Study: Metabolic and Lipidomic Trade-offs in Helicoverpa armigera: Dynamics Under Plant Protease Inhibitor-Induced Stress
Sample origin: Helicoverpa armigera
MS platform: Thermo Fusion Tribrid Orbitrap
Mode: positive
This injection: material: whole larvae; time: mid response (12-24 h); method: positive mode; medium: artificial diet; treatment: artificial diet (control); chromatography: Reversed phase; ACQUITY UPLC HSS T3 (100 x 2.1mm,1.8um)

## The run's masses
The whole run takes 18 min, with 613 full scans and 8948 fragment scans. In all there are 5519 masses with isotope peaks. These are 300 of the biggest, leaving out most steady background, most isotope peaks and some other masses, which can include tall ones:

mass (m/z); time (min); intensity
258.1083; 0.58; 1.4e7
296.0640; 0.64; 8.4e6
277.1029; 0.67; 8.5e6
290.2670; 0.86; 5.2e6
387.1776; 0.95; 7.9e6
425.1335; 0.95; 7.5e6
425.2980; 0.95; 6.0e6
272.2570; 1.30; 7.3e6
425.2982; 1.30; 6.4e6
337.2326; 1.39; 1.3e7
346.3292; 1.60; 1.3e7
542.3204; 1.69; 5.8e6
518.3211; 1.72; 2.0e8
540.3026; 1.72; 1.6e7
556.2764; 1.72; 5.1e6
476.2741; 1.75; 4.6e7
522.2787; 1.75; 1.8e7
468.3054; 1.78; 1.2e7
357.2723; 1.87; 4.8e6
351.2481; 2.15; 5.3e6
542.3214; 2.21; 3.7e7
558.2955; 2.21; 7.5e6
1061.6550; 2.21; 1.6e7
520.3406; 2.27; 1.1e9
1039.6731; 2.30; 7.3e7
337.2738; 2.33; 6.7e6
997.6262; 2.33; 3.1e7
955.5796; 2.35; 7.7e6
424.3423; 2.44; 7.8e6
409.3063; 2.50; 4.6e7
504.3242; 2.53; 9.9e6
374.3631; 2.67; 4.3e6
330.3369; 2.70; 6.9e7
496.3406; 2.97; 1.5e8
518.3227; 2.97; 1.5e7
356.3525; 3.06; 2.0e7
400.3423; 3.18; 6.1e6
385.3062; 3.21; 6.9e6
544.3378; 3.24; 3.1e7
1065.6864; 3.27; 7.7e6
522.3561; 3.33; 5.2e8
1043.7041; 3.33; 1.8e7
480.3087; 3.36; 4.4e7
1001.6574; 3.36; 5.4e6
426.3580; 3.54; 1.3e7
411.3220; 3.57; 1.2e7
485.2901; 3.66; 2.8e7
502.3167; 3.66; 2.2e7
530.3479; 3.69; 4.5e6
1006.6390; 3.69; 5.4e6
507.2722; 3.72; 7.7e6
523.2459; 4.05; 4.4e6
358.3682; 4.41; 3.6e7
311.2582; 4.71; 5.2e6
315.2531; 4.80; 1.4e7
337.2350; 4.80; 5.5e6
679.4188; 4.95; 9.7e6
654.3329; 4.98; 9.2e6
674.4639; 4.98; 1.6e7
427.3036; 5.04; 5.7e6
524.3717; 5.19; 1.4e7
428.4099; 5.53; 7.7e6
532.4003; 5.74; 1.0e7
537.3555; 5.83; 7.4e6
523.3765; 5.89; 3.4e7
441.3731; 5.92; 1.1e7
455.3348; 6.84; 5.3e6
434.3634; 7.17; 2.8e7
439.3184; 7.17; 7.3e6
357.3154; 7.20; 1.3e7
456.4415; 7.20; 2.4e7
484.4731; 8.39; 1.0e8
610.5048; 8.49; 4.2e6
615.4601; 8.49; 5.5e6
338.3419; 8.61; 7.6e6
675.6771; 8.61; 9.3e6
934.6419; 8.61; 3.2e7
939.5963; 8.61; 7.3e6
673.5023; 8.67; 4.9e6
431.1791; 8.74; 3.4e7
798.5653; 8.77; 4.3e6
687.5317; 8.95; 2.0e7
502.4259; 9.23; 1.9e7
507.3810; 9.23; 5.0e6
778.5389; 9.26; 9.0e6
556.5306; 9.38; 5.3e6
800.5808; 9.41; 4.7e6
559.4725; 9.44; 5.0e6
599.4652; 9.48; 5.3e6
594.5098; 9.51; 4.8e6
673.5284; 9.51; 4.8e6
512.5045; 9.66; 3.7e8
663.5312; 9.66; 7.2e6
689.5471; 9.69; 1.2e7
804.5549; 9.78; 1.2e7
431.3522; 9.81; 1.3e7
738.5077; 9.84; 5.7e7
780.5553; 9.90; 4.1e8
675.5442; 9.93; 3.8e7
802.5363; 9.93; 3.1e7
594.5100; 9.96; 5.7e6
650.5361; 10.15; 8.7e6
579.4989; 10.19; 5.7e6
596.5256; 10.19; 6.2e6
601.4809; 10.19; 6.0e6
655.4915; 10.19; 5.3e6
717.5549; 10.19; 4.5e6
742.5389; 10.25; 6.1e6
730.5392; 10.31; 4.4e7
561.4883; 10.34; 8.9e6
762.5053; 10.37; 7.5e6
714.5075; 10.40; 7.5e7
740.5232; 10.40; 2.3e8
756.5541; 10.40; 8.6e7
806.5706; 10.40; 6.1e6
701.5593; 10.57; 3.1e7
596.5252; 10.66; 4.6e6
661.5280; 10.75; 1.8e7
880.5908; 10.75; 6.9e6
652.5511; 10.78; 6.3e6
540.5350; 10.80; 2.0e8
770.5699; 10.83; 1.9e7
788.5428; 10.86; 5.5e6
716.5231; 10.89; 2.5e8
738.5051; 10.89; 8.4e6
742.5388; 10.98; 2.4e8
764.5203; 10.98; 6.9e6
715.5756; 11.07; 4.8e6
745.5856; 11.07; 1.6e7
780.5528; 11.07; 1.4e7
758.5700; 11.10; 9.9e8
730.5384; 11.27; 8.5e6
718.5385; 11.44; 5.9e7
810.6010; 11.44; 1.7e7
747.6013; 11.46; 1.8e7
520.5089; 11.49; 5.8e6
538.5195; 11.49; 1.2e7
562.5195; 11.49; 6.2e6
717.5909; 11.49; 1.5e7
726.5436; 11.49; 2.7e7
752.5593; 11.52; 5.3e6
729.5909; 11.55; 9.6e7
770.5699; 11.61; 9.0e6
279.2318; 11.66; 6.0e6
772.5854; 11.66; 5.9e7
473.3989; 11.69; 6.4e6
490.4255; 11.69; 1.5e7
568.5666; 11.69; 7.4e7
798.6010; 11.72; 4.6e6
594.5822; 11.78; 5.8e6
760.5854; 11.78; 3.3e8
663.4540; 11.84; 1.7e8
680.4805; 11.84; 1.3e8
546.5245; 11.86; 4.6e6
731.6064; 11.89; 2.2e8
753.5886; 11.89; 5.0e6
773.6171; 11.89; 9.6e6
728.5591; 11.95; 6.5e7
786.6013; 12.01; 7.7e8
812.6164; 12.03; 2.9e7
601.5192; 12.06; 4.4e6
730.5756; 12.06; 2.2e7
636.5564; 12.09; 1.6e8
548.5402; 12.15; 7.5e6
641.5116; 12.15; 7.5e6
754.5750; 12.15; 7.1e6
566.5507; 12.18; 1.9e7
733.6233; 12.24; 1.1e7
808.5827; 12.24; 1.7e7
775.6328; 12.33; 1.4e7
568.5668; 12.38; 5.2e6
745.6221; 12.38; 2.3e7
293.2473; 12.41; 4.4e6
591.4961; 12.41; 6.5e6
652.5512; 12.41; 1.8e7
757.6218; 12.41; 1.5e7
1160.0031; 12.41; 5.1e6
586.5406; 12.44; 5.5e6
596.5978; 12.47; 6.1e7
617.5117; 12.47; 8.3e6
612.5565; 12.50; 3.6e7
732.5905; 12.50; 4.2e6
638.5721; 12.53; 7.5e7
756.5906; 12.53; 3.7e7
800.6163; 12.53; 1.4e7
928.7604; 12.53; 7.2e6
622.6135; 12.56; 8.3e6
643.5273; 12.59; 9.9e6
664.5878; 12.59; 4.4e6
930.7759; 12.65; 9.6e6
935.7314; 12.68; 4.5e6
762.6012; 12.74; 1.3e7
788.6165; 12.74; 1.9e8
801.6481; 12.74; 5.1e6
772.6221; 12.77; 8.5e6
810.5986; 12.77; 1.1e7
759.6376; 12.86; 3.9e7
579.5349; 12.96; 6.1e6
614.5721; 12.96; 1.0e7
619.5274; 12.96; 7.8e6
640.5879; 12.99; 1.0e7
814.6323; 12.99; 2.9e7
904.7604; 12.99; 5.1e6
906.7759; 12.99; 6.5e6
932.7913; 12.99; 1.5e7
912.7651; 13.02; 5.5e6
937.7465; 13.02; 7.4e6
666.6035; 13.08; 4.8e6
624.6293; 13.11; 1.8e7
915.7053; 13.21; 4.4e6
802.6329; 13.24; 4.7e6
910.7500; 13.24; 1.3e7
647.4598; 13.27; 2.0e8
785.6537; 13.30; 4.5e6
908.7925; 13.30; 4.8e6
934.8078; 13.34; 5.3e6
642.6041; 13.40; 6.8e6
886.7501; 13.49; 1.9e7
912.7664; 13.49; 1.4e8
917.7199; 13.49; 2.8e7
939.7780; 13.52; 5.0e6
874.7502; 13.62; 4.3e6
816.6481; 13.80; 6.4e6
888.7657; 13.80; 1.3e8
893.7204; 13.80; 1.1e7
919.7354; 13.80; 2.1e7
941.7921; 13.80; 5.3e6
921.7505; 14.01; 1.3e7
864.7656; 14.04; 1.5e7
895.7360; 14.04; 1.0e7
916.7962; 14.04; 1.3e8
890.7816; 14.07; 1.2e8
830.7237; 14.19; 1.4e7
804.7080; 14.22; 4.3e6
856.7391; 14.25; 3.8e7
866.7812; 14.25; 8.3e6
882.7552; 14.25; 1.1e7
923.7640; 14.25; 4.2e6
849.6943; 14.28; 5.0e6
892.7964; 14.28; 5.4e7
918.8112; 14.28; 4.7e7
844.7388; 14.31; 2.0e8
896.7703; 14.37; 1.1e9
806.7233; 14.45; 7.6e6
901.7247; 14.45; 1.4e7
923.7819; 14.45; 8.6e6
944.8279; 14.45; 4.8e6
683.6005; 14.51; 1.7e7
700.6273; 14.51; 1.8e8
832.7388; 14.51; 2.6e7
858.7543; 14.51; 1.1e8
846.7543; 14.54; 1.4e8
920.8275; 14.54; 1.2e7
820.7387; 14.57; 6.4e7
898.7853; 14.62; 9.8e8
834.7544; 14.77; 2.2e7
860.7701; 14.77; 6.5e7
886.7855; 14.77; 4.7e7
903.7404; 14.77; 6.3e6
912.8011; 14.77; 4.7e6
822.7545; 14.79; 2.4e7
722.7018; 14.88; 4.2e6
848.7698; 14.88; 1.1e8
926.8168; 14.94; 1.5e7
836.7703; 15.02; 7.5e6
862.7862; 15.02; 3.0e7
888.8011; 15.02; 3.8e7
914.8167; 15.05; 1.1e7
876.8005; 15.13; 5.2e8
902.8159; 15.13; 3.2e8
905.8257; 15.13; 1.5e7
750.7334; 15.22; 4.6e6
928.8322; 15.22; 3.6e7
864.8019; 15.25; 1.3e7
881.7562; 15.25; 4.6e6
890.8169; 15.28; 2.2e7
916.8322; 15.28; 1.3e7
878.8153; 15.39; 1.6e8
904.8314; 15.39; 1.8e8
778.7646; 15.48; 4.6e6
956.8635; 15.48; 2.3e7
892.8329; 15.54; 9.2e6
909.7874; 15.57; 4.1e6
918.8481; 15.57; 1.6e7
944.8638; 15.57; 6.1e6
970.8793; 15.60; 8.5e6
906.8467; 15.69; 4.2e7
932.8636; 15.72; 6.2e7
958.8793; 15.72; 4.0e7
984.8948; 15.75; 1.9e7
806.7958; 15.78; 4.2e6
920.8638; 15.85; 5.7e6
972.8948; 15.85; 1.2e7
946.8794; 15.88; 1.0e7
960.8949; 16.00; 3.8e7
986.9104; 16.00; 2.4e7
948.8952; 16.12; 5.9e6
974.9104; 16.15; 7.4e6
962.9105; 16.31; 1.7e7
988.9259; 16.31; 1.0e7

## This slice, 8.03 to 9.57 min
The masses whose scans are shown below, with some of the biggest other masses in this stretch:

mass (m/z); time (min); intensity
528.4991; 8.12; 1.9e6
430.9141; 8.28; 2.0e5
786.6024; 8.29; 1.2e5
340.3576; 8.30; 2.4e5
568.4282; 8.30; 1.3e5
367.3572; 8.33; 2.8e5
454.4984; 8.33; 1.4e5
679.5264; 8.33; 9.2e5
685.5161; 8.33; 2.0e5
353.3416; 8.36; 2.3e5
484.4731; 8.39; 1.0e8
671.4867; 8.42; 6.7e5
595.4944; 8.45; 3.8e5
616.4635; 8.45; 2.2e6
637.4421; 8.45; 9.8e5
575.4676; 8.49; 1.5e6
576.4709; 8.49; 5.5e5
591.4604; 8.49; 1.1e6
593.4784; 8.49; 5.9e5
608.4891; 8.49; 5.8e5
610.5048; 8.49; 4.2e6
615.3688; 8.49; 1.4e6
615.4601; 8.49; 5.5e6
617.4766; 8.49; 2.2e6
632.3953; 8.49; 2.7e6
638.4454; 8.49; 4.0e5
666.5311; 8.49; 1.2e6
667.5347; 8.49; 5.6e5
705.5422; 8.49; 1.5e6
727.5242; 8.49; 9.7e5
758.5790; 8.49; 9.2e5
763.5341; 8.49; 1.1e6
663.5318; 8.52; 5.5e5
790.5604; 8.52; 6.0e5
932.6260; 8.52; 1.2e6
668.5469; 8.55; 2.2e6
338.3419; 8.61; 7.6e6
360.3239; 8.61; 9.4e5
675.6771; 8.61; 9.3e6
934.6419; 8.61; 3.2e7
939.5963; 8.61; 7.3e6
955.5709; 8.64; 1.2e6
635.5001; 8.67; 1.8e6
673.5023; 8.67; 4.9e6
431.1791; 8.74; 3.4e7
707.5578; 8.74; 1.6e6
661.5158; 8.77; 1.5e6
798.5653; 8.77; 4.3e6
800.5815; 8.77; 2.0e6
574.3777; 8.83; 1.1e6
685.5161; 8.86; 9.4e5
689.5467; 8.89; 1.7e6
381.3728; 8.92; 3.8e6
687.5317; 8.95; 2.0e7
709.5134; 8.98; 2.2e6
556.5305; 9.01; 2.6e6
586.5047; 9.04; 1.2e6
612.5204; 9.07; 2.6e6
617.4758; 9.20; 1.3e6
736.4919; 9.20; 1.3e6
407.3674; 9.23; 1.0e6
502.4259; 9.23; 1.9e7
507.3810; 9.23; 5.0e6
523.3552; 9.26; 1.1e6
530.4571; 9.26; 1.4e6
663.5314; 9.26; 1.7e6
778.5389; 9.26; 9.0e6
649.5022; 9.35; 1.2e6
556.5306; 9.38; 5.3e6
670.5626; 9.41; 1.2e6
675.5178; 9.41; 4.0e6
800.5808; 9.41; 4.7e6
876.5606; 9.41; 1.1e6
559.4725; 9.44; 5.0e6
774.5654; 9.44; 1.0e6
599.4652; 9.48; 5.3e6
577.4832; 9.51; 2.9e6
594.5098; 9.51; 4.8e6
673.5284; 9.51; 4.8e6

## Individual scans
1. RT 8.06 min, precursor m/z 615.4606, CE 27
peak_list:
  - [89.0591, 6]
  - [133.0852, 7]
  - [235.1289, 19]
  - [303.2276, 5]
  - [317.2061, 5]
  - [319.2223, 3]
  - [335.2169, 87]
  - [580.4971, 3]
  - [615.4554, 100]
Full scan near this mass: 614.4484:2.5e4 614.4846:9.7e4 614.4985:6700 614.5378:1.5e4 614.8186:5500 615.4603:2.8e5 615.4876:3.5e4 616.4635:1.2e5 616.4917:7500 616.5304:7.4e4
Likely formula C36H64O6 ([M+Na]+, ion C36H64NaO6+). (p = 0.96). Class: Fatty Acyls.
Annotated peaks:
- 235.1289 C12H20NaO3+
- 303.2276 C18H32NaO2+
- 317.2061 C18H30NaO3+
- 335.2169 C18H32NaO4+
- 615.4554 C36H64NaO6+ precursor

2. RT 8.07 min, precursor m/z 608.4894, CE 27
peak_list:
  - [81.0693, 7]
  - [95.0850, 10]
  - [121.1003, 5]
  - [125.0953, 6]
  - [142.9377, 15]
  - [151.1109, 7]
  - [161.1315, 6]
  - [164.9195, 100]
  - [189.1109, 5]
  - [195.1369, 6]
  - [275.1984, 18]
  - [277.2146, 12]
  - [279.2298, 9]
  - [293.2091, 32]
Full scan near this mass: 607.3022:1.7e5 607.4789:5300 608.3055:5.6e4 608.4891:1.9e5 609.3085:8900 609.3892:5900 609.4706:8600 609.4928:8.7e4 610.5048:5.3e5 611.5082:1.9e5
Fragments with one fitting formula: 161.1315 C12H17+, 151.1109 C10H15O+, 125.0953 C8H13O+, 121.1003 C9H13+, 95.0850 C7H11+, 81.0693 C6H9+. No confident formula. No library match.

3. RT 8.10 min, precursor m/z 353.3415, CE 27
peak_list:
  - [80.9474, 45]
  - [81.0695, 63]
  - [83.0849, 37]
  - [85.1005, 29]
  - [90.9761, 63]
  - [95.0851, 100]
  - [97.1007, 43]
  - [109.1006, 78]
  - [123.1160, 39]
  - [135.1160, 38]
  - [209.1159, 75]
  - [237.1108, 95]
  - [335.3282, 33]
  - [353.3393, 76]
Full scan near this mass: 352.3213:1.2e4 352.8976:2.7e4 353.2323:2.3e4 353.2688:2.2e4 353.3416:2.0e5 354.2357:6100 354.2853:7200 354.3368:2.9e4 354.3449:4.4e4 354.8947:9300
Likely formula C23H44O2 ([M+H]+, ion C23H45O2+). (p = 0.77).
Ranked candidates for C23H44O2 [M+H]+:
- tricosane-2,21-dione, CCC(=O)CCCCCCCCCCCCCCCCCCC(C)=O: 11%
- none of these: 89%
Annotated peaks:
- 81.0695 C6H9+
- 83.0849 C6H11+
- 85.1005 C6H13+
- 95.0851 C7H11+
- 97.1007 C7H13+
- 109.1006 C8H13+
- 123.1160 C9H15+
- 135.1160 C10H15+
- 335.3282 C23H43O+ loss of H2O
- 353.3393 C23H45O2+ precursor

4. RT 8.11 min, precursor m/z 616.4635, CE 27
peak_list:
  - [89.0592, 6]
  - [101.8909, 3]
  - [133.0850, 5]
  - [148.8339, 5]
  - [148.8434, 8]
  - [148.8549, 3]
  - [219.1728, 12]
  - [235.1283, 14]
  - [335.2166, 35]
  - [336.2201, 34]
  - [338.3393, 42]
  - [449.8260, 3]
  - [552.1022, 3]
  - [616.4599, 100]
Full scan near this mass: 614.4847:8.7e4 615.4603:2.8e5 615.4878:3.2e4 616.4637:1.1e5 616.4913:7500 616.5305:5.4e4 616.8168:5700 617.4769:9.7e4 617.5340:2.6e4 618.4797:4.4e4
The ion is C36H64NaO6+. What was isolated is the M+1 isotope of that ion.

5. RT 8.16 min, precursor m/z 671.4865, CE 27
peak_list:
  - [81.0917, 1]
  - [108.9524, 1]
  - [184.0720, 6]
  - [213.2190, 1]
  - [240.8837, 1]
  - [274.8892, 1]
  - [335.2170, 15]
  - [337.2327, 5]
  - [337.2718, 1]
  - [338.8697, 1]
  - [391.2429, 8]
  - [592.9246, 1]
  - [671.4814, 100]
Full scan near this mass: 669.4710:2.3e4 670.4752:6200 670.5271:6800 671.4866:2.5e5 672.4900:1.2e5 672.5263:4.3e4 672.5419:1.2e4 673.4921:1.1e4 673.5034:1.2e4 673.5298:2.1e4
Candidate ion formulas, none certain: C39H68NaO7+ 0.35. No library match.

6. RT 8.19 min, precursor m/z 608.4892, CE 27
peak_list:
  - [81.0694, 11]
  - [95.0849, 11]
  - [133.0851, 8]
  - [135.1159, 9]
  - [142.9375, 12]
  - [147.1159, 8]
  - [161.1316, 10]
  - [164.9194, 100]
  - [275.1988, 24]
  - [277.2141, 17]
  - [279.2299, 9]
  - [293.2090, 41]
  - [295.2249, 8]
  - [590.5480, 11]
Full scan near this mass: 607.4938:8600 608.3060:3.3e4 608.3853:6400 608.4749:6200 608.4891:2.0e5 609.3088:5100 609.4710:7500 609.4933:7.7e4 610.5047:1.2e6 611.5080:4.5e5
Fragments with one fitting formula: 161.1316 C12H17+, 147.1159 C11H15+, 135.1159 C10H15+, 133.0851 C6H13O3+, 95.0849 C7H11+, 81.0694 C6H9+. No confident formula. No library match.

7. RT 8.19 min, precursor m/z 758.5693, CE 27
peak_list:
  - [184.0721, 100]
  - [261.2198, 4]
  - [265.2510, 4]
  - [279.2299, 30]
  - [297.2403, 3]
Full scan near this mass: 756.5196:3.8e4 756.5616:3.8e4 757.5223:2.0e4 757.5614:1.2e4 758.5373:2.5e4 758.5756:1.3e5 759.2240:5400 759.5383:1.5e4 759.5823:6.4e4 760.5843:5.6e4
Fragments are those of a phosphatidylcholine. Mass fits PC 34:2, C42H80NO8P, as [M+H]+.
Annotated peaks:
- 184.0721 C5H15NO4P+
- 261.2198 C18H29O+
- 265.2510 C18H33O+
- 279.2299 C18H31O2+

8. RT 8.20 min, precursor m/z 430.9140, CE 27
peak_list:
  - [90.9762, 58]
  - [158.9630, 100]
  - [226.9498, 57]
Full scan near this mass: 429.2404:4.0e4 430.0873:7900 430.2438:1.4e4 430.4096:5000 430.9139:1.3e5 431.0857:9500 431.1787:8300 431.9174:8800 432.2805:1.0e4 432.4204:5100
Reads as salt cluster ion. (p = 0.84)

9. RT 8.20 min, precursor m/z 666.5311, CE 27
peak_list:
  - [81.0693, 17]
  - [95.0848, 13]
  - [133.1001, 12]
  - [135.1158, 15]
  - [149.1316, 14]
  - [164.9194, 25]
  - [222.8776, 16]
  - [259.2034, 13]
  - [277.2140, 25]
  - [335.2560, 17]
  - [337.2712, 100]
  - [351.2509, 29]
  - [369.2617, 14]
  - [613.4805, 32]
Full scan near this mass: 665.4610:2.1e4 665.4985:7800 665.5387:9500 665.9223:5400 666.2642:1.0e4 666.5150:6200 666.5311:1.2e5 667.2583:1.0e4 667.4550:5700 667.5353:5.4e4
Tentative composition C39H72NO7+. (p = 0.84).
Ranked candidates for C39H68O7 [M+NH4]+:
- Uvaricin, CCCCCCCCCCC(OC(C)=O)C1CCC(C2CCC(C(O)CCCCCCCCCCCCC3=CC(C)OC3=O)O2)O1: 16%
- none of these: 84%
Annotated peaks:
- 81.0693 C6H9+
- 95.0848 C7H11+
- 133.1001 C10H13+
- 135.1158 C10H15+
- 149.1316 C11H17+
- 259.2034 C18H27O+
- 277.2140 C18H29O2+
- 335.2560 C21H35O3+
- 337.2712 C21H37O3+
- 351.2509 C21H35O4+
- 369.2617 C21H37O5+
- 613.4805 C39H65O5+ loss of 2 H2O + NH3

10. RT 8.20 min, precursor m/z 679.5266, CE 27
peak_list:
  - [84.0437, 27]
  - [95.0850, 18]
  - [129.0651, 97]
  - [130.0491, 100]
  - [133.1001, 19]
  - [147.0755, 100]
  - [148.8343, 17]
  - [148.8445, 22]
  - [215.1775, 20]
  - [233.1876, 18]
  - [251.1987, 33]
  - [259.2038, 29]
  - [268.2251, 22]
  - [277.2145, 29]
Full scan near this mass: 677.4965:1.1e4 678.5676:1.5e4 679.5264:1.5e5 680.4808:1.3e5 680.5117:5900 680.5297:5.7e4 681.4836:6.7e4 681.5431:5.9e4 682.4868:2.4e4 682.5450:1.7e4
Fragments with one fitting formula: 147.0755 C5H11N2O3+, 133.1001 C10H13+, 130.0491 C5H8NO3+, 129.0651 C5H9N2O2+, 95.0850 C7H11+, 84.0437 C4H6NO+. Possible markers: 84.0437 (glutamate or glutamine fragment). No confident formula. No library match.

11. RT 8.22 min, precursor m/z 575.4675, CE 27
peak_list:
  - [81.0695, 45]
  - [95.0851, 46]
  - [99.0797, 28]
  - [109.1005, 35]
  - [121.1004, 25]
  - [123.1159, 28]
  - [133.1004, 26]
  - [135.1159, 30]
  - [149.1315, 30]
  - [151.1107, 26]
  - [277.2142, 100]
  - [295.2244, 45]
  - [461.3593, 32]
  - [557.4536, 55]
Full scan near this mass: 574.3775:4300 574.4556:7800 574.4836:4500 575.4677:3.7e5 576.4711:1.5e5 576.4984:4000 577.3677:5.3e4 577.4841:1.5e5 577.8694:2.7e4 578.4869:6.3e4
Tentative composition C36H63O5+. A better scan would help confirm this. (p = 0.76).
Annotated peaks:
- 81.0695 C6H9+
- 95.0851 C7H11+
- 99.0797 C6H11O+
- 109.1005 C8H13+
- 121.1004 C9H13+
- 123.1159 C9H15+
- 133.1004 C10H13+
- 135.1159 C10H15+
- 149.1315 C11H17+
- 151.1107 C10H15O+
- 277.2142 C18H29O2+
- 295.2244 C18H31O3+
- 461.3593 C29H49O4+ loss of C7H14O
- 557.4536 C36H61O4+ loss of H2O

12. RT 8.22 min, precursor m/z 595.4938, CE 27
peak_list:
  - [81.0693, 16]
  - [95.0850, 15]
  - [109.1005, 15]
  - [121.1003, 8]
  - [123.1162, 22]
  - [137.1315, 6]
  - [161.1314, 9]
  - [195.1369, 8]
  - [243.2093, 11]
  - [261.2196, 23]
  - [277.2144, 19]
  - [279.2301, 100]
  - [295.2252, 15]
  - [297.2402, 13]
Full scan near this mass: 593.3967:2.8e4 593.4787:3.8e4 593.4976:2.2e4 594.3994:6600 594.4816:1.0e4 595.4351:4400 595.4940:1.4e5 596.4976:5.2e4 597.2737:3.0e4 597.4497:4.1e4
Tentative composition C36H67O6+. (p = 0.76).
Annotated peaks:
- 81.0693 C6H9+
- 95.0850 C7H11+
- 109.1005 C8H13+
- 121.1003 C9H13+
- 123.1162 C9H15+
- 137.1315 C10H17+
- 161.1314 C12H17+
- 195.1369 C12H19O2+
- 243.2093 C18H27+
- 261.2196 C18H29O+
- 277.2144 C18H29O2+
- 279.2301 C18H31O2+
- 295.2252 C18H31O3+
- 297.2402 C18H33O3+

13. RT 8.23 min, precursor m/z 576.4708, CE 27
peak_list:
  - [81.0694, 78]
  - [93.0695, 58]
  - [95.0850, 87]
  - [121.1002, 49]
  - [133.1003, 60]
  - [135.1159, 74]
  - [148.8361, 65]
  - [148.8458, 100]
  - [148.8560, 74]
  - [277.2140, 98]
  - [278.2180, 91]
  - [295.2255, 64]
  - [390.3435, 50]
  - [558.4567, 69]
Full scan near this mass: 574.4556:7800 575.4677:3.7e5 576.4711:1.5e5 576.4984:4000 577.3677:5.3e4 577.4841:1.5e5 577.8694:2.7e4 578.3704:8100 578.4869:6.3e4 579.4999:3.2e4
Tentative composition C36H63O5+. What was isolated is the M+1 isotope of that ion.

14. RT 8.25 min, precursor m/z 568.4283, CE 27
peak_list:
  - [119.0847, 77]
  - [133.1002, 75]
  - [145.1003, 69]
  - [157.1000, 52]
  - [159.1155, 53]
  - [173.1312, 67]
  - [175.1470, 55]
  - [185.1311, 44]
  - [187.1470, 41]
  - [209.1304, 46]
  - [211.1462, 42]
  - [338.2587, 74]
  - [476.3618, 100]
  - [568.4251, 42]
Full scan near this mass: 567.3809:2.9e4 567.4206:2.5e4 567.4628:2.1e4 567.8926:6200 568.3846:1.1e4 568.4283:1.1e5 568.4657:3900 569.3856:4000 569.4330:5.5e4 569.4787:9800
Fragments with one fitting formula: 173.1312 C13H17+, 159.1155 C12H15+, 157.1000 C12H13+, 145.1003 C11H13+, 133.1002 C10H13+, 119.0847 C9H11+. Candidate ion formulas, none certain: C36H59NO2P+ 0.18. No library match.

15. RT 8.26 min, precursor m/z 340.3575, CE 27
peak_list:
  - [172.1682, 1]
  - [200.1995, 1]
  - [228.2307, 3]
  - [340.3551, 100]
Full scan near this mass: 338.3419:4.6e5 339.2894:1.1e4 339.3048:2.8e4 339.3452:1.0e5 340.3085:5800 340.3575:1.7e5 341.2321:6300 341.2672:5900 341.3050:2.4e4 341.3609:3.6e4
[M+H]+ of C22H45NO; a weak lead is N-octyltetradecanamide, CCCCCCCCCCCCCC(=O)NCCCCCCCC or something close to it. (p = 0.51).
Ranked candidates for C22H45NO [M+H]+:
- N-octyltetradecanamide, CCCCCCCCCCCCCC(=O)NCCCCCCCC: 41%
- N-decyldodecanamide, CCCCCCCCCCCC(=O)NCCCCCCCCCC: 4%
- none of these: 55%
Annotated peaks:
- 172.1682 C10H22NO+ loss of C12H24
- 200.1995 C12H26NO+ loss of C10H20
- 228.2307 C14H30NO+ loss of C8H16
- 340.3551 C22H46NO+ precursor

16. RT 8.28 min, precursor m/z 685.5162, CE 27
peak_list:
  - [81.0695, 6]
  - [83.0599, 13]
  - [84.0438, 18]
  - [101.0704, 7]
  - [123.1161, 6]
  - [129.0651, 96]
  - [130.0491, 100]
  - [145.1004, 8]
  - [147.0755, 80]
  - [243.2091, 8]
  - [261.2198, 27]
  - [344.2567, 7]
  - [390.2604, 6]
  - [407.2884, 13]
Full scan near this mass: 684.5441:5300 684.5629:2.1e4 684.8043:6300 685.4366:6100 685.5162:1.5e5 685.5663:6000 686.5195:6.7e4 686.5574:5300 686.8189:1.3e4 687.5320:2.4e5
Likely formula C41H68N2O6 ([M+H]+, ion C41H69N2O6+). (p = 0.90). Class: Carboxylic acids and derivatives.
Annotated peaks:
- 81.0695 C6H9+
- 83.0599 C4H7N2+
- 84.0438 C4H6NO+
- 101.0704 C4H9N2O+
- 123.1161 C9H15+
- 129.0651 C5H9N2O2+
- 130.0491 C5H8NO3+
- 145.1004 C11H13+
- 147.0755 C5H11N2O3+
- 243.2091 C18H27+
- 261.2198 C18H29O+
- 344.2567 C22H34NO2+
- 390.2604 C23H36NO4+
- 407.2884 C23H39N2O4+

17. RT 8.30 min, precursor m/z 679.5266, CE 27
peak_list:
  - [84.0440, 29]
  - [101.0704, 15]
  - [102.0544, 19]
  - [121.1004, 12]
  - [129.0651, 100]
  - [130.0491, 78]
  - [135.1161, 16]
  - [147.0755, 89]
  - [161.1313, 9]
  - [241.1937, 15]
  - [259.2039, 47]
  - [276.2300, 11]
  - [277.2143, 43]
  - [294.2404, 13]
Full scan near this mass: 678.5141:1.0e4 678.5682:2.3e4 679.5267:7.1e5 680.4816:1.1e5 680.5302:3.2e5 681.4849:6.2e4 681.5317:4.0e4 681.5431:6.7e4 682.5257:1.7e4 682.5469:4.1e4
Fragments with one fitting formula: 161.1313 C12H17+, 147.0755 C5H11N2O3+, 135.1161 C10H15+, 130.0491 C5H8NO3+, 129.0651 C5H9N2O2+, 121.1004 C9H13+, 102.0544 C4H8NO2+, 101.0704 C4H9N2O+, 84.0440 C4H6NO+. Possible markers: 84.0440 (glutamate or glutamine fragment). No confident formula. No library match.

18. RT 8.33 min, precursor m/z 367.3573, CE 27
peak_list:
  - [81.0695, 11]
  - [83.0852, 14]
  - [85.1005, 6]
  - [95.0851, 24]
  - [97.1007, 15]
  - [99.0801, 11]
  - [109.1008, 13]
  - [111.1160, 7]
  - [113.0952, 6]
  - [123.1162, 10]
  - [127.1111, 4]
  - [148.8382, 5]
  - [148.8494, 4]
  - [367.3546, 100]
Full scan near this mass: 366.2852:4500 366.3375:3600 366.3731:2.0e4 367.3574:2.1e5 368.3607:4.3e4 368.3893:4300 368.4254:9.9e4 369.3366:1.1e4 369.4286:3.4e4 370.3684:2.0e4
Likely formula C24H46O2 ([M+H]+, ion C24H47O2+). (p = 0.84).
Annotated peaks:
- 81.0695 C6H9+
- 83.0852 C6H11+
- 85.1005 C6H13+
- 95.0851 C7H11+
- 97.1007 C7H13+
- 99.0801 C6H11O+
- 109.1008 C8H13+
- 111.1160 C8H15+
- 113.0952 C7H13O+
- 123.1162 C9H15+
- 127.1111 C8H15O+
- 367.3546 C24H47O2+ precursor

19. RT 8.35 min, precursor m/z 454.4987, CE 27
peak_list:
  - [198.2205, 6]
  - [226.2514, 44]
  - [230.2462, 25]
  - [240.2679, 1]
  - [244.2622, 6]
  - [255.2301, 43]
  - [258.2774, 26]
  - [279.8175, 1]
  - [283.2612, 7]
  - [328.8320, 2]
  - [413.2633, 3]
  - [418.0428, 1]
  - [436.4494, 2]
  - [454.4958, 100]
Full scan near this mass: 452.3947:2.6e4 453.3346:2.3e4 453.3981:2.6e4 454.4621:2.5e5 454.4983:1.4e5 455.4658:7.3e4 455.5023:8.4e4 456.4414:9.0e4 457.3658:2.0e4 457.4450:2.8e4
Tentative composition C30H64NO+. (p = 0.69) The spectrum may be mixed.
Ranked candidates for C30H63NO [M+H]+:
- N-hexadecyl-N-tetradecylhydroxylamine, CCCCCCCCCCCCCCCCN(O)CCCCCCCCCCCCCC: 6%
- CCCCCCCCCCCCCCC[NH+]([O-])CCCCCCCCCCCCCCC (in silico): 5%
- none of these: 89%
Annotated peaks:
- 198.2205 C13H28N+
- 226.2514 C15H32N+
- 230.2462 C14H32NO+
- 244.2622 C15H34NO+
- 258.2774 C16H36NO+ loss of C14H28
- 454.4958 C30H64NO+ precursor

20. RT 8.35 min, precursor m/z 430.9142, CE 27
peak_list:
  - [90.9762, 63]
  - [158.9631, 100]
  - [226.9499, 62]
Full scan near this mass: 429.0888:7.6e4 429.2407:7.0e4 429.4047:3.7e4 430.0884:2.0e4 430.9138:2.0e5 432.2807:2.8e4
Reads as salt cluster ion. (p = 0.84)

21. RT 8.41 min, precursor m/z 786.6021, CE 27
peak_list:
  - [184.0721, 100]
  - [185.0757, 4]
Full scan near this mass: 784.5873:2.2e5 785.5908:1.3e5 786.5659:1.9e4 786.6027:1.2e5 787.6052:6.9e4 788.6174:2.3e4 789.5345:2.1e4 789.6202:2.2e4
PC 36:2, C44H84NO8P, [M+H]+; phosphatidylcholine by its class-specific fragments.
Annotated peaks:
- 184.0721 C5H15NO4P+

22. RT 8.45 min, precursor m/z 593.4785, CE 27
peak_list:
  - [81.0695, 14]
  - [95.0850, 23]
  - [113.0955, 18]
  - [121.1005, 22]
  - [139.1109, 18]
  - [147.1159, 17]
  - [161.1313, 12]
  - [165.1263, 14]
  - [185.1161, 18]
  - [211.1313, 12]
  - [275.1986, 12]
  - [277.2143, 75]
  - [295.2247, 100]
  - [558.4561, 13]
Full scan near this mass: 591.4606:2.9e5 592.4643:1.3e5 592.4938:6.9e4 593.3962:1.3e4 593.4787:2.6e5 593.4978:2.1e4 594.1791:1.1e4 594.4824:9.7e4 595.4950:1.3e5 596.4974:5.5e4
This mass peaks at the same time as that of scan 1, and together they fit one molecule, C36H64O6, as [M+Na]+ there and [M+H]+ here. So this ion is probably C36H65O6+.
Annotated peaks:
- 81.0695 C6H9+
- 95.0850 C7H11+
- 113.0955 C7H13O+
- 121.1005 C9H13+
- 139.1109 C9H15O+
- 147.1159 C11H15+
- 161.1313 C12H17+
- 165.1263 C11H17O+
- 185.1161 C10H17O3+
- 211.1313 C12H19O3+
- 275.1986 C18H27O2+
- 277.2143 C18H29O2+
- 295.2247 C18H31O3+

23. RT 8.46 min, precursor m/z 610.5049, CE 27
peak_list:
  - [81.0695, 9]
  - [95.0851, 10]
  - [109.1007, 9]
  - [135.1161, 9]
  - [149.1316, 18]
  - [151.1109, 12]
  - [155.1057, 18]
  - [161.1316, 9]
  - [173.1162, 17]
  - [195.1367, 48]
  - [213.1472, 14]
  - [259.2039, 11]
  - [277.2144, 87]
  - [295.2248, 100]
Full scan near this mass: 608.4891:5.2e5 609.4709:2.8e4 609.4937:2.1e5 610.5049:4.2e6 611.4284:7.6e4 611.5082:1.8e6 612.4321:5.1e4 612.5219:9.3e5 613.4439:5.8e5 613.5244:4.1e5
This mass peaks at the same time as that of scan 1, and together they fit one molecule, C36H64O6, as [M+Na]+ there and [M+NH4]+ here. So this ion is probably C36H68NO6+.
Annotated peaks:
- 81.0695 C6H9+
- 95.0851 C7H11+
- 109.1007 C8H13+
- 135.1161 C10H15+
- 149.1316 C11H17+
- 151.1109 C10H15O+
- 155.1057 C9H15O2+
- 161.1316 C12H17+
- 173.1162 C9H17O3+
- 195.1367 C12H19O2+
- 213.1472 C12H21O3+
- 259.2039 C18H27O+
- 277.2144 C18H29O2+
- 295.2248 C18H31O3+

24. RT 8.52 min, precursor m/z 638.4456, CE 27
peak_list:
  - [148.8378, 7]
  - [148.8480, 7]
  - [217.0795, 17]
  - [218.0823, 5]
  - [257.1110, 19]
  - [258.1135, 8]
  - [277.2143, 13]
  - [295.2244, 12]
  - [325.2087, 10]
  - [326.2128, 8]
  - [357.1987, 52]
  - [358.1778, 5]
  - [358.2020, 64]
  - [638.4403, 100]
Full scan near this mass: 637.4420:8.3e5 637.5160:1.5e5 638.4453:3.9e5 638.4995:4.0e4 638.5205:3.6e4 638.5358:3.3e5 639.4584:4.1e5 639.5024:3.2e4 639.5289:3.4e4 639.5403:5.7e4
Tentative composition C30H65NNaO11+. Another ion of the same compound would help confirm this. The spectrum may be mixed.

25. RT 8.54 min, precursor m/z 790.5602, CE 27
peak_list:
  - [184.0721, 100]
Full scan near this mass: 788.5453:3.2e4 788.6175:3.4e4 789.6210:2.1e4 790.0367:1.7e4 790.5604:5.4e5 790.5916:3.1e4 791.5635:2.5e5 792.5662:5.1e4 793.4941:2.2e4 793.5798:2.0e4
Tentative composition C42H81NO10P+. (p = 0.81). Class: Glycerophospholipids.
Annotated peaks:
- 184.0721 C5H15NO4P+

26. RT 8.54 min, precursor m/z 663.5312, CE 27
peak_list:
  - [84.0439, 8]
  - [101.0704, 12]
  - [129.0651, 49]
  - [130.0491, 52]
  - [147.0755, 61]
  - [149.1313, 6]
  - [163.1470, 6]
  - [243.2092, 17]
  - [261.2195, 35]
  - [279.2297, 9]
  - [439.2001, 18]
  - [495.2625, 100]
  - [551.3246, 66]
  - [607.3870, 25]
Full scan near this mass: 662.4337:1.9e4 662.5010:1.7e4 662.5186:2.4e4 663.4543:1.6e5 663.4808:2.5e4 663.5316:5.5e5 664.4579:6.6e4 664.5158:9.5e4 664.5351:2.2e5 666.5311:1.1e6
Likely formula C39H70N2O6 ([M+H]+, ion C39H71N2O6+). A better scan would help confirm this. (p = 0.86).
Ranked candidates for C39H70N2O6 [M+H]+:
- CCCCCC=CCC=CC(CCCCCCC(=O)NC(CCC(N)=O)C(=O)O)OC(=O)CCCCCCCCCCCCCCC (in silico): 15%
- none of these: 85%
Annotated peaks:
- 84.0439 C4H6NO+
- 101.0704 C4H9N2O+
- 129.0651 C5H9N2O2+
- 130.0491 C5H8NO3+
- 147.0755 C5H11N2O3+
- 149.1313 C11H17+
- 163.1470 C12H19+
- 243.2092 C18H27+
- 261.2195 C18H29O+
- 279.2297 C18H31O2+

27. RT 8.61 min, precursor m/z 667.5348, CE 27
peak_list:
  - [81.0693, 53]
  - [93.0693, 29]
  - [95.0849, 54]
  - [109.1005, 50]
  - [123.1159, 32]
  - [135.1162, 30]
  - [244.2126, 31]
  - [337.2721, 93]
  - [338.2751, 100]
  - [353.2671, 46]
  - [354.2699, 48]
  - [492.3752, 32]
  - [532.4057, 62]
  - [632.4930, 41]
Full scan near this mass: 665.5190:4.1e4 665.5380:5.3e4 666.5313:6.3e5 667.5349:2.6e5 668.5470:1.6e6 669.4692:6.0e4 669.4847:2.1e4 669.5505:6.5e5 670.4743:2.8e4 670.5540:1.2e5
Tentative composition C39H72NO7+. What was isolated is the M+1 isotope of that ion. (p = 0.85)

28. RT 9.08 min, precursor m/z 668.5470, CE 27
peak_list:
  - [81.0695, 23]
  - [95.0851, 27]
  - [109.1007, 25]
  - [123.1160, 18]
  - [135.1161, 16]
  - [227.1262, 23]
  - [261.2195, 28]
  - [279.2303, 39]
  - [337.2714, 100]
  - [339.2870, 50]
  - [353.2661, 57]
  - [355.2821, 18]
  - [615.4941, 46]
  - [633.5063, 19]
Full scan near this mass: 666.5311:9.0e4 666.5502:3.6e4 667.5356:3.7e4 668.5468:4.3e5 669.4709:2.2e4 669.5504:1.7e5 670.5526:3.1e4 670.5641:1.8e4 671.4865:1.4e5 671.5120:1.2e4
Tentative composition C39H74NO7+.
Annotated peaks:
- 81.0695 C6H9+
- 95.0851 C7H11+
- 109.1007 C8H13+
- 123.1160 C9H15+
- 135.1161 C10H15+
- 227.1262 C12H19O4+
- 261.2195 C18H29O+
- 279.2303 C18H31O2+
- 337.2714 C21H37O3+
- 339.2870 C21H39O3+
- 353.2661 C21H37O4+
- 355.2821 C21H39O4+
- 615.4941 C39H67O5+ loss of 2 H2O + NH3
- 633.5063 C39H69O6+ loss of H2O + NH3

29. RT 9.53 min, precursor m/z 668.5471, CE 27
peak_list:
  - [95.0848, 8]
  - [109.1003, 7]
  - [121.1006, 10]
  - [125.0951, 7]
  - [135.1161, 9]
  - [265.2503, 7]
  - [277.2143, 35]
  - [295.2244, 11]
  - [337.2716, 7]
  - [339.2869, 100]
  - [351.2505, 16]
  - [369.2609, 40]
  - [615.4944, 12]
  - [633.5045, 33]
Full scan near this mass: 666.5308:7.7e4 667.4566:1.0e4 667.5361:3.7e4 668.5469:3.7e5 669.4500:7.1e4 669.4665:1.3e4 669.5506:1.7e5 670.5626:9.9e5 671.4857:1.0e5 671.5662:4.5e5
Tentative composition C39H74NO7+.
Annotated peaks:
- 95.0848 C7H11+
- 109.1003 C8H13+
- 121.1006 C9H13+
- 125.0951 C8H13O+
- 135.1161 C10H15+
- 265.2503 C18H33O+
- 277.2143 C18H29O2+
- 295.2244 C18H31O3+
- 337.2716 C21H37O3+
- 339.2869 C21H39O3+
- 351.2505 C21H35O4+
- 369.2609 C21H37O5+
- 615.4944 C39H67O5+ loss of 2 H2O + NH3
- 633.5045 C39H69O6+ loss of H2O + NH3

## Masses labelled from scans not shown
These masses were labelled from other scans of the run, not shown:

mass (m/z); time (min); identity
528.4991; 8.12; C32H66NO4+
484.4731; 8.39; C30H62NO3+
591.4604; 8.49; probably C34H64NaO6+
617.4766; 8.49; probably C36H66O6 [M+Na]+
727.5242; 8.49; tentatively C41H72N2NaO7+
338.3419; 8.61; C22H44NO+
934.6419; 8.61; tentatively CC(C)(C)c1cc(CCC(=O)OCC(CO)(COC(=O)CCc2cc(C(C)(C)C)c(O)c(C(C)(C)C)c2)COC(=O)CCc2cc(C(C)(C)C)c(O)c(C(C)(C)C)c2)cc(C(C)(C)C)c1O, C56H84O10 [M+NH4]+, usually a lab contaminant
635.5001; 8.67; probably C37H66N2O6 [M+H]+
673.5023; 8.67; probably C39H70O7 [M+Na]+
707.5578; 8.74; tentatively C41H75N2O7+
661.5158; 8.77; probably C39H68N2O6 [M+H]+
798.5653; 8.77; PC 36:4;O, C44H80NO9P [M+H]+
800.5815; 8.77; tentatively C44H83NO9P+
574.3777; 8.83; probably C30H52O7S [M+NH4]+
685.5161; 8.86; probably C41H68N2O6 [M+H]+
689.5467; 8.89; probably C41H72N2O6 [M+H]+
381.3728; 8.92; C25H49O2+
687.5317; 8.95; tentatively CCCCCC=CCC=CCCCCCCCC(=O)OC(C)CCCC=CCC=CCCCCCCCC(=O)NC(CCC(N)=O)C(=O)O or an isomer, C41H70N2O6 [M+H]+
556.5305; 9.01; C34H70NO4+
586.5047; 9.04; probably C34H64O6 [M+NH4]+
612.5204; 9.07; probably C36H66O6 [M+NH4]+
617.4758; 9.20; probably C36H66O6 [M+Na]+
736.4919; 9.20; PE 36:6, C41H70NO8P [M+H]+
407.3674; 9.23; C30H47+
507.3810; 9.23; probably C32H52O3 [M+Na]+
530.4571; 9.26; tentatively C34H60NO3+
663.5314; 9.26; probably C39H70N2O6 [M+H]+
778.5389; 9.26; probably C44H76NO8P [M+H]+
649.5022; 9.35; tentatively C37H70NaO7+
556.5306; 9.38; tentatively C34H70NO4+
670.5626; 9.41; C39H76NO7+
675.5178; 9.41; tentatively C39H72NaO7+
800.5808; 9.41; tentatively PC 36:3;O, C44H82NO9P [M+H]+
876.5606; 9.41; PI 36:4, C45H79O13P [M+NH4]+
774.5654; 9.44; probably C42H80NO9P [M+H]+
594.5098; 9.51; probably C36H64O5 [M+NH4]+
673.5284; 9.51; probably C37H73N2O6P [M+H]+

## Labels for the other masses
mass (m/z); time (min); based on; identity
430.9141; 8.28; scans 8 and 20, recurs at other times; probably a salt cluster ion (perhaps background, or a peak's tail)
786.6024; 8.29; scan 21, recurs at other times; PC 36:2, C44H84NO8P [M+H]+ (perhaps background, or a peak's tail)
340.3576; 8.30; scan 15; tentatively N-octyltetradecanamide or an isomer, C22H45NO [M+H]+, usually a lab contaminant
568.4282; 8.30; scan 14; unknown
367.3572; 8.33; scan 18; probably C24H46O2 [M+H]+
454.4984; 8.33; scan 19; tentatively C30H64NO+ (the spectrum may be mixed)
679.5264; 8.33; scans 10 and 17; unknown
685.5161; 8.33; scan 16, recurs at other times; probably C41H68N2O6 [M+H]+ (perhaps background, or a peak's tail)
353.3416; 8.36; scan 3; probably C23H44O2 [M+H]+
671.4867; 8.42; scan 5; unknown
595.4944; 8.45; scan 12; tentatively C36H67O6+
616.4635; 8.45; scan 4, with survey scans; probably an isotope peak of 615.4601
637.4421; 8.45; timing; probably [M+2Na-H]+ of the molecule that gives 593.4784 (tentatively C36H64O6)
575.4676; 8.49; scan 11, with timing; probably [M+H-H2O]+ of the molecule that gives 593.4784 (tentatively C36H64O6)
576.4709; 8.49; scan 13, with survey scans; probably an isotope peak of 575.4676
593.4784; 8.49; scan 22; tentatively C36H65O6+, which with 615.4601, 610.5048, 575.4676 and 637.4421 fits [M+H]+ of C36H64O6
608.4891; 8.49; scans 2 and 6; unknown
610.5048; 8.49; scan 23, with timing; probably [M+NH4]+ of the molecule that gives 593.4784 (tentatively C36H64O6)
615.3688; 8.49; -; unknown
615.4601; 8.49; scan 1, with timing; probably [M+Na]+ of the molecule that gives 593.4784 (tentatively C36H64O6)
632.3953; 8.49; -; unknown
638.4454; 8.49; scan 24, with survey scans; probably an isotope peak of 637.4421, and not the ion that its scan alone suggests
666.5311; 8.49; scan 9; tentatively C39H72NO7+
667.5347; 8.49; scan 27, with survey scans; probably an isotope peak of 666.5311
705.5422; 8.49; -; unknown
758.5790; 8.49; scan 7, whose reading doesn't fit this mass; unknown
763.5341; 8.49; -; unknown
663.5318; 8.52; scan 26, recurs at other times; probably C39H70N2O6 [M+H]+ (perhaps background, or a peak's tail)
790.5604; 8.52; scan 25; tentatively C42H81NO10P+
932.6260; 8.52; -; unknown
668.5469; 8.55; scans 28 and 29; tentatively C39H74NO7+
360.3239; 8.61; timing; probably [M+Na]+ of the molecule that gives 338.3419 (C22H43NO)
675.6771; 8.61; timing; probably [2M+H]+ of the molecule that gives 338.3419 (C22H43NO)
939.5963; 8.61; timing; probably [M+Na]+ of the molecule that gives 934.6419 (C56H84O10), usually a lab contaminant
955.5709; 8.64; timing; probably [M+K]+ of the molecule that gives 934.6419 (C56H84O10), usually a lab contaminant
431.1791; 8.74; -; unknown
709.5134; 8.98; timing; probably [M+Na]+ of the molecule that gives 687.5317 (C41H70N2O6)
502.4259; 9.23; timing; probably [M+NH4]+ of the molecule that gives 507.3810 (C32H52O3)
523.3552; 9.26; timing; probably [M+K]+ of the molecule that gives 507.3810 (C32H52O3)
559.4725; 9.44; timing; probably [M+H-H2O]+ of the molecule that gives 594.5098 (C36H64O5)
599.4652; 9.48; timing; probably [M+Na]+ of the molecule that gives 594.5098 (C36H64O5)
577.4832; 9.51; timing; probably [M+H]+ of the molecule that gives 594.5098 (C36H64O5)

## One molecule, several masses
- At 8.49 min, 5 masses probably come from one molecule, C36H64O6: 593.4784 [M+H]+, 615.4601 [M+Na]+, 610.5048 [M+NH4]+, 575.4676 [M+H-H2O]+ and 637.4421 [M+2Na-H]+.
- At 8.61 min, 3 masses probably come from one molecule, tentatively CC(C)(C)c1cc(CCC(=O)OCC(CO)(COC(=O)CCc2cc(C(C)(C)C)c(O)c(C(C)(C)C)c2)COC(=O)CCc2cc(C(C)(C)C)c(O)c(C(C)(C)C)c2)cc(C(C)(C)C)c1O (C56H84O10), usually a lab contaminant: 934.6419 [M+NH4]+, 939.5963 [M+Na]+ and 955.5709 [M+K]+.
- At 8.61 min, 3 masses probably come from one molecule, C22H43NO: 338.3419 [M+H]+, 360.3239 [M+Na]+ and 675.6771 [2M+H]+.
- At 8.95 min, 2 masses probably come from one molecule, tentatively CCCCCC=CCC=CCCCCCCCC(=O)OC(C)CCCC=CCC=CCCCCCCCC(=O)NC(CCC(N)=O)C(=O)O or an isomer (C41H70N2O6): 687.5317 [M+H]+ and 709.5134 [M+Na]+.
- At 9.23 min, 3 masses probably come from one molecule, C32H52O3: 507.3810 [M+Na]+, 502.4259 [M+NH4]+ and 523.3552 [M+K]+.
- At 9.51 min, 4 masses probably come from one molecule, C36H64O5: 594.5098 [M+NH4]+, 577.4832 [M+H]+, 599.4652 [M+Na]+ and 559.4725 [M+H-H2O]+.